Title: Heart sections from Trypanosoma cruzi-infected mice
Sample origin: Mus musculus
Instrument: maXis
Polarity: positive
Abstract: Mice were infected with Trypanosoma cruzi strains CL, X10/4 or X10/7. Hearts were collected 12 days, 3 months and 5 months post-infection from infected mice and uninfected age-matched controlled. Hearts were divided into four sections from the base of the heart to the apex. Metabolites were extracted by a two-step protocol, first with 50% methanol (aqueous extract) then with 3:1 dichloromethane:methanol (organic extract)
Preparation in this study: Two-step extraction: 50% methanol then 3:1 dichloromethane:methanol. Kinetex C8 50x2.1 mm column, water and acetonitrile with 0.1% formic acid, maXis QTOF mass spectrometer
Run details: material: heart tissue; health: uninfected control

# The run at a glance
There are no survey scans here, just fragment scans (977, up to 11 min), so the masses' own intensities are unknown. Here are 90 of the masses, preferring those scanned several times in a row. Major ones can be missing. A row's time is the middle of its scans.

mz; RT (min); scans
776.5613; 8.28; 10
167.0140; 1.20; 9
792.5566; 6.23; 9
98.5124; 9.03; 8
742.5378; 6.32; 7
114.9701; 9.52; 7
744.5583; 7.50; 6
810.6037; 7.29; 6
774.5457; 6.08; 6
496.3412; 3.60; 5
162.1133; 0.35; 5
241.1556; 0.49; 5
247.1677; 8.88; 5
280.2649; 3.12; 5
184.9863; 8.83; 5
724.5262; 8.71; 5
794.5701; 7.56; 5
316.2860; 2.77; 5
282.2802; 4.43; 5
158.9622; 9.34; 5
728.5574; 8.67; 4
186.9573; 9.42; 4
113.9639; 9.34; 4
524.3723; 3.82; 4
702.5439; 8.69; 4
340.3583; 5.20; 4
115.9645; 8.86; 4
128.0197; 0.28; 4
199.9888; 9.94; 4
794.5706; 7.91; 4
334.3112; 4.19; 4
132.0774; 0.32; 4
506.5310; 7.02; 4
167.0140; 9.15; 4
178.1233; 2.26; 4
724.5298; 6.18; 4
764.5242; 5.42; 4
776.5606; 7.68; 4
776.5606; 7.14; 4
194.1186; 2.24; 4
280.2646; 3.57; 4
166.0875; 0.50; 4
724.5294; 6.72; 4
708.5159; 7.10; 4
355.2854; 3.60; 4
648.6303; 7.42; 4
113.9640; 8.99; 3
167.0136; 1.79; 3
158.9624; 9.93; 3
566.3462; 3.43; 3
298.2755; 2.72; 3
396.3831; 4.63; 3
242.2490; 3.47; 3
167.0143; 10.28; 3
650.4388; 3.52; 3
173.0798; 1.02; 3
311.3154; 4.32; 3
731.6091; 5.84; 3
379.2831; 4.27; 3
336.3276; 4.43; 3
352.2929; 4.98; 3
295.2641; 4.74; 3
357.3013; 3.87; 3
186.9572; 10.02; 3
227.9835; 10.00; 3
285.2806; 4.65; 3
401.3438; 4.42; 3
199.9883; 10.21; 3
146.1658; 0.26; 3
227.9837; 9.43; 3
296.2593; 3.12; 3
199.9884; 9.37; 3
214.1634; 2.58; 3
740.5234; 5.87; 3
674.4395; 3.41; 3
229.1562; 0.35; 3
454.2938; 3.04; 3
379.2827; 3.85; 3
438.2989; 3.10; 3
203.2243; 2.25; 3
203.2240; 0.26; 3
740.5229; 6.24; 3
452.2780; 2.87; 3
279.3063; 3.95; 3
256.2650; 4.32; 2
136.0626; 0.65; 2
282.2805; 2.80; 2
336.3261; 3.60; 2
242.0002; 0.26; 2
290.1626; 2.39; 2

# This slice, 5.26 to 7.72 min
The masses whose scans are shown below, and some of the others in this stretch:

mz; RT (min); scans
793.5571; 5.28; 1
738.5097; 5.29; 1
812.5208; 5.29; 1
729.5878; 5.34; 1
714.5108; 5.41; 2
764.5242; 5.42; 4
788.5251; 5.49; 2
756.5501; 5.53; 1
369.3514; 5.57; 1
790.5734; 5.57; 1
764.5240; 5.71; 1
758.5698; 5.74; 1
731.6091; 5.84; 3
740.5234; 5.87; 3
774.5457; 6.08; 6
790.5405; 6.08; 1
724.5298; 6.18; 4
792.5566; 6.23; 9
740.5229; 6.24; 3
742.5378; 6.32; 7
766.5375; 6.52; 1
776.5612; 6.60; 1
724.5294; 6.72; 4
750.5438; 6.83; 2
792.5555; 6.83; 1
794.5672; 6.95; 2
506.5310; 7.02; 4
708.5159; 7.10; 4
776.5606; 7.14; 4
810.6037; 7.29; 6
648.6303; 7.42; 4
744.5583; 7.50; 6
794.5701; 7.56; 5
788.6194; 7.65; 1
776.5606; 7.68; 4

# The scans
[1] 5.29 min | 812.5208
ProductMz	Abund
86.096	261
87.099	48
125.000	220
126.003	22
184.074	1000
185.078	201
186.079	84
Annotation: Best ion formula, uncertain: C45H76NNaO8P+. Another ion of the same compound would help confirm this. Estimated probability 0.63.
Peak assignments:
86.096 = C5H12N+

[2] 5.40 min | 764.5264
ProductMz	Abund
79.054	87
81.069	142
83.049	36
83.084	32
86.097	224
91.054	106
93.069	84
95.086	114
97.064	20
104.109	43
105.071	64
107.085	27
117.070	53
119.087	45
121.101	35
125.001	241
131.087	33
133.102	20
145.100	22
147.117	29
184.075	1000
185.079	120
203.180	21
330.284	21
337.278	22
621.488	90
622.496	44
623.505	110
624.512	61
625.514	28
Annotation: Ion formula C43H75NO8P+; adduct and structure open. Estimated probability 1.00. Class: Glycerophospholipids.
Peak assignments:
624.512 = C37H71NO4P+
623.505 = C41H67O4+
622.496 = C37H69NO4P+
119.087 = C9H11+
117.070 = C9H9+
95.086 = C7H11+
93.069 = C7H9+
91.054 = C7H7+
86.097 = C5H12N+
81.069 = C6H9+
79.054 = C6H7+

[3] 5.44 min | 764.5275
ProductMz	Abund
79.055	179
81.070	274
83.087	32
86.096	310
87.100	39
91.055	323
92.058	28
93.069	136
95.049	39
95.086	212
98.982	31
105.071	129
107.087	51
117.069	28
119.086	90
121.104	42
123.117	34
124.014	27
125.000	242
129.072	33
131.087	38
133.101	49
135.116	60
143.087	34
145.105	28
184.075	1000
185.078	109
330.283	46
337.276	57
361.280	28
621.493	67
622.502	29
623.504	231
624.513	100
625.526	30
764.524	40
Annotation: Ion formula C43H75NO8P+; adduct and structure open. Estimated probability 1.00. Class: Glycerophospholipids.
Peak assignments:
764.524 = C43H75NO8P+ (precursor)
624.513 = C37H71NO4P+
623.504 = C41H67O4+
337.276 = C21H37O3+
133.101 = C10H13+
119.086 = C9H11+
107.087 = C8H11+
95.086 = C7H11+
93.069 = C7H9+
91.055 = C7H7+
86.096 = C5H12N+
81.070 = C6H9+
79.055 = C6H7+

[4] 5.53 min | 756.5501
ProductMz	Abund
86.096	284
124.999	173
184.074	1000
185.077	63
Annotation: [M+H]+ of PC 34:3, C42H78NO8P. Estimated probability 0.97.
Peak assignments:
86.096 = C5H12N+

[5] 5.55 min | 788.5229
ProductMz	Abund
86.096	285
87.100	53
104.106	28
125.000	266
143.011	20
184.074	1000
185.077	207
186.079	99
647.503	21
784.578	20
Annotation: Ion formula C43H76NNaO8P+; adduct and structure open. Estimated probability 0.91. Class: Glycerophospholipids. Another ion of the same compound would help confirm this.
Peak assignments:
86.096 = C5H12N+

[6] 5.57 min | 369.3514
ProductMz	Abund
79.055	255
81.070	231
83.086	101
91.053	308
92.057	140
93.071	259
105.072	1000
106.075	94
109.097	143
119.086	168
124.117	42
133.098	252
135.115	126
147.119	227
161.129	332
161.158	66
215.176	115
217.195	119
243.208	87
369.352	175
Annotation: Ion formula C27H45+; adduct and structure open. A better scan would help confirm this. Some main peaks are unassigned, so the spectrum may be mixed.

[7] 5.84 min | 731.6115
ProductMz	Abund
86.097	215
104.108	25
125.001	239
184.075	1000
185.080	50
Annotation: [M+H]+ of SM 36:1;O2, C41H83N2O6P (rule-based lipid annotation).
Peak assignments:
86.097 = C5H12N+

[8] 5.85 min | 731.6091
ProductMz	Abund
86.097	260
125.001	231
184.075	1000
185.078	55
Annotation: [M+H]+ of SM 36:1;O2, C41H83N2O6P (rule-based lipid annotation).
Peak assignments:
86.097 = C5H12N+

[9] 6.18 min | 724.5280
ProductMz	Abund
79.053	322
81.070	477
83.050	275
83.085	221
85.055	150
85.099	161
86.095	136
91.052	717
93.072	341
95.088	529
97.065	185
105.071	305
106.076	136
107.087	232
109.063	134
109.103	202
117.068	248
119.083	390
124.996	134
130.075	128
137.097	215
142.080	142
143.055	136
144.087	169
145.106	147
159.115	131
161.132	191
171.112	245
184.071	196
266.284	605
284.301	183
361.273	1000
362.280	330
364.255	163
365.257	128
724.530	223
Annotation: Ion formula C41H75NO7P+; adduct and structure open.

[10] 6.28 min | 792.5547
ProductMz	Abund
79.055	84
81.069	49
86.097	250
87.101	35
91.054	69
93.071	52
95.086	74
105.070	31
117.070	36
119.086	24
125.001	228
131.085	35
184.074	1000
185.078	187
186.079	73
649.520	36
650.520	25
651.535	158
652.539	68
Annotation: Ion formula C45H79NO8P+; adduct and structure open. Estimated probability 0.95. Class: Glycerophospholipids. A better scan would help confirm this.
Peak assignments:
651.535 = C43H71O4+
95.086 = C7H11+
93.071 = C7H9+
91.054 = C7H7+
86.097 = C5H12N+
81.069 = C6H9+
79.055 = C6H7+

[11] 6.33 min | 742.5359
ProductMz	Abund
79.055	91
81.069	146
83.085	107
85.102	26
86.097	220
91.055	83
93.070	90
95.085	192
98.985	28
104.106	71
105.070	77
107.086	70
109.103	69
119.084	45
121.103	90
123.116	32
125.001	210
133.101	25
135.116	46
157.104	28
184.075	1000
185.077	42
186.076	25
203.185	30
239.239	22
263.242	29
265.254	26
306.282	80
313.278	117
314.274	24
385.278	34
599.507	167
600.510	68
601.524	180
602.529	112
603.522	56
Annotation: Best ion formula, uncertain: C41H77NO8P+. A better scan would help confirm this. Estimated probability 0.86.
Peak assignments:
602.529 = C35H73NO4P+
601.524 = C39H69O4+
599.507 = C39H67O4+
313.278 = C22H35N+•
135.116 = C10H15+
107.086 = C8H11+
105.070 = C8H9+
95.085 = C7H11+
93.070 = C7H9+
91.055 = C7H7+
86.097 = C5H12N+
83.085 = C6H11+
81.069 = C6H9+
79.055 = C6H7+

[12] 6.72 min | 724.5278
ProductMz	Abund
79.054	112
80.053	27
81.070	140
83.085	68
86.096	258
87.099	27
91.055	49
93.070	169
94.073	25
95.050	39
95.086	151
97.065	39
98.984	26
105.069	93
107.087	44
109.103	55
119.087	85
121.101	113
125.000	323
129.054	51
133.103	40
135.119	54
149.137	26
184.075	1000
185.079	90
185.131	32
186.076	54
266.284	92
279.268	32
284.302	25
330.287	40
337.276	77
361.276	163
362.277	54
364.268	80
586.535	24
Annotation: Ion formula C41H75NO7P+; adduct and structure open. Estimated probability 0.92. Class: Glycerophospholipids.
Peak assignments:
337.276 = C21H37O3+
266.284 = C18H36N+
186.076 = C8H12NO4+
129.054 = C6H9O3+
121.101 = C9H13+
107.087 = C8H11+
95.086 = C7H11+
93.070 = C7H9+
91.055 = C7H7+
86.096 = C5H12N+
81.070 = C6H9+
79.054 = C6H7+

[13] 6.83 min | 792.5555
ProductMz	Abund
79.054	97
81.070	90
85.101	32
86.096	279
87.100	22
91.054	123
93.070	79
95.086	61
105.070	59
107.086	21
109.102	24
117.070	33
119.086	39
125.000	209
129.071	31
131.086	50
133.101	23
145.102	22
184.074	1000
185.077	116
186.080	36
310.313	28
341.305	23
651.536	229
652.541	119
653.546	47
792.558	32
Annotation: Ion formula C45H79NO8P+; adduct and structure open. Estimated probability 0.95. Class: Glycerophospholipids. A better scan would help confirm this.
Peak assignments:
792.558 = C45H79NO8P+ (precursor)
651.536 = C43H71O4+
131.086 = C10H11+
105.070 = C8H9+
95.086 = C7H11+
93.070 = C7H9+
91.054 = C7H7+
86.096 = C5H12N+
81.070 = C6H9+
79.054 = C6H7+

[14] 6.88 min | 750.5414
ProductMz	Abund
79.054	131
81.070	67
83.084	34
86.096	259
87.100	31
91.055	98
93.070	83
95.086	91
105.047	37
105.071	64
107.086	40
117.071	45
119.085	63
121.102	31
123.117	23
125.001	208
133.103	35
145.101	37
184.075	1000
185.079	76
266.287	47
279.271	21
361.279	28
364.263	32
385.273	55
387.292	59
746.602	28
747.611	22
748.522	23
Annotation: Best ion formula, uncertain: C43H77NO7P+. Estimated probability 0.87.
Peak assignments:
387.292 = C25H39O3+
119.085 = C9H11+
107.086 = C8H11+
95.086 = C7H11+
93.070 = C7H9+
91.055 = C7H7+
86.096 = C5H12N+
81.070 = C6H9+
79.054 = C6H7+

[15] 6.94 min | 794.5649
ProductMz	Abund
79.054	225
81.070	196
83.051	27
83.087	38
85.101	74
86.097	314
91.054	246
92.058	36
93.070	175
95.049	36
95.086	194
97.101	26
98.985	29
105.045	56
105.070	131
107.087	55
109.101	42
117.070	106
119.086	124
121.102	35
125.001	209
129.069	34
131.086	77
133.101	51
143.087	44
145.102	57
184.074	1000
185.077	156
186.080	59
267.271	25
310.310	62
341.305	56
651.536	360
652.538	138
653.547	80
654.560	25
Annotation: Ion formula C45H81NO8P+; adduct and structure open. A better scan would help confirm this. Estimated probability 0.95.
Peak assignments:
341.305 = C21H41O3+
310.310 = C20H40NO+
145.102 = C11H13+
133.101 = C10H13+
131.086 = C10H11+
119.086 = C9H11+
117.070 = C9H9+
109.101 = C8H13+
107.087 = C8H11+
105.070 = C8H9+
95.086 = C7H11+
93.070 = C7H9+
91.054 = C7H7+
86.097 = C5H12N+
85.101 = C6H13+
81.070 = C6H9+
79.054 = C6H7+

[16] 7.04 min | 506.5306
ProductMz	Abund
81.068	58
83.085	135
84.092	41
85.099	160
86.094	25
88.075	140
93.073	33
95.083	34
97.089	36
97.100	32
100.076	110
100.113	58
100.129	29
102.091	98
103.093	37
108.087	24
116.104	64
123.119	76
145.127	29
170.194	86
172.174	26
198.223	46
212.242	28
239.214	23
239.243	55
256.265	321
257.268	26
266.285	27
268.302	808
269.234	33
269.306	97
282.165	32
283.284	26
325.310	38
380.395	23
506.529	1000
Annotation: Best ion formula, uncertain: C34H68NO+. A better scan would help confirm this.

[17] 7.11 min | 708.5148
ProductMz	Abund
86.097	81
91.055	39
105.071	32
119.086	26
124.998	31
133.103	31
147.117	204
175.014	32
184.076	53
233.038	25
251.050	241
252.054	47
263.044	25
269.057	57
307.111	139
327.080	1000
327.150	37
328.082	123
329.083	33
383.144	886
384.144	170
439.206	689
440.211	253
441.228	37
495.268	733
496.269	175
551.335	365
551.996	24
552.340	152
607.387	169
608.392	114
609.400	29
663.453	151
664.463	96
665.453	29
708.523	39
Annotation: Fragments with one fitting formula: 147.117 C11H15+, 86.097 C5H12N+. No formula scored well. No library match.

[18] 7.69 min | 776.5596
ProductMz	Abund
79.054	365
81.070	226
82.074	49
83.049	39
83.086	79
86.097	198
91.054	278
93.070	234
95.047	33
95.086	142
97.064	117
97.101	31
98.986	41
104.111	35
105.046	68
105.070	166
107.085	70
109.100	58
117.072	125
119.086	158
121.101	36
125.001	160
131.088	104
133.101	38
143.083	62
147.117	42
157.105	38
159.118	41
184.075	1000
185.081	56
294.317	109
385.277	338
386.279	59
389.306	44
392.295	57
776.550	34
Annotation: Best ion formula, uncertain: C45H79NO7P+. Estimated probability 0.85. Class: Glycerophospholipids.
Peak assignments:
389.306 = C25H41O3+
294.317 = C20H40N+
159.118 = C12H15+
147.117 = C11H15+
119.086 = C9H11+
109.100 = C8H13+
107.085 = C8H11+
105.070 = C8H9+
97.064 = C6H9O+
95.086 = C7H11+
93.070 = C7H9+
91.054 = C7H7+
86.097 = C5H12N+
83.086 = C6H11+
81.070 = C6H9+
79.054 = C6H7+

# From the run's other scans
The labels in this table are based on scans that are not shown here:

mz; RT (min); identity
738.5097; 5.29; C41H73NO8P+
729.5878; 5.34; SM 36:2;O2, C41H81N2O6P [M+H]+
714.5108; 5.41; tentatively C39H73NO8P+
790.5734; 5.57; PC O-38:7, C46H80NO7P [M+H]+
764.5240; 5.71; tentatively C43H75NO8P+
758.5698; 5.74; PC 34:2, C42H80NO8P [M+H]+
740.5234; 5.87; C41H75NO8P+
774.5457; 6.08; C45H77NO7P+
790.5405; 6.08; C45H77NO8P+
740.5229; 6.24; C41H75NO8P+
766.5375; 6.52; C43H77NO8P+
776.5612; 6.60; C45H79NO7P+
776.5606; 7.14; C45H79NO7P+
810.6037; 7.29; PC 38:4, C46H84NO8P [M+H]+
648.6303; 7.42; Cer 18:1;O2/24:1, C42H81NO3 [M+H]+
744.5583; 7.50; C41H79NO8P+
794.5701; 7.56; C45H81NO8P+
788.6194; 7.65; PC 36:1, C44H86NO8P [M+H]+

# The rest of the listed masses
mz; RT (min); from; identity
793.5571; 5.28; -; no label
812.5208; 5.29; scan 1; tentatively C45H76NNaO8P+
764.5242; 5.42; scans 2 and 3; C43H75NO8P+
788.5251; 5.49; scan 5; probably C43H76NNaO8P+
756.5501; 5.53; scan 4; PC 34:3, C42H78NO8P [M+H]+
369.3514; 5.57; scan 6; probably C27H45+ (the spectrum may be mixed)
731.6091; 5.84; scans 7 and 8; SM 36:1;O2, C41H83N2O6P [M+H]+
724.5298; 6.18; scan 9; probably C41H75NO7P+
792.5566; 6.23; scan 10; probably C45H79NO8P+
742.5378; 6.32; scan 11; tentatively C41H77NO8P+
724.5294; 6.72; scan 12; C41H75NO7P+
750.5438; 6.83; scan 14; tentatively C43H77NO7P+
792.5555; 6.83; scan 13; probably C45H79NO8P+
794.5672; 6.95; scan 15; probably C45H81NO8P+
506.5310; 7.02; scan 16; tentatively C34H68NO+
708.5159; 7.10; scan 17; no label
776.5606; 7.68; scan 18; tentatively C45H79NO7P+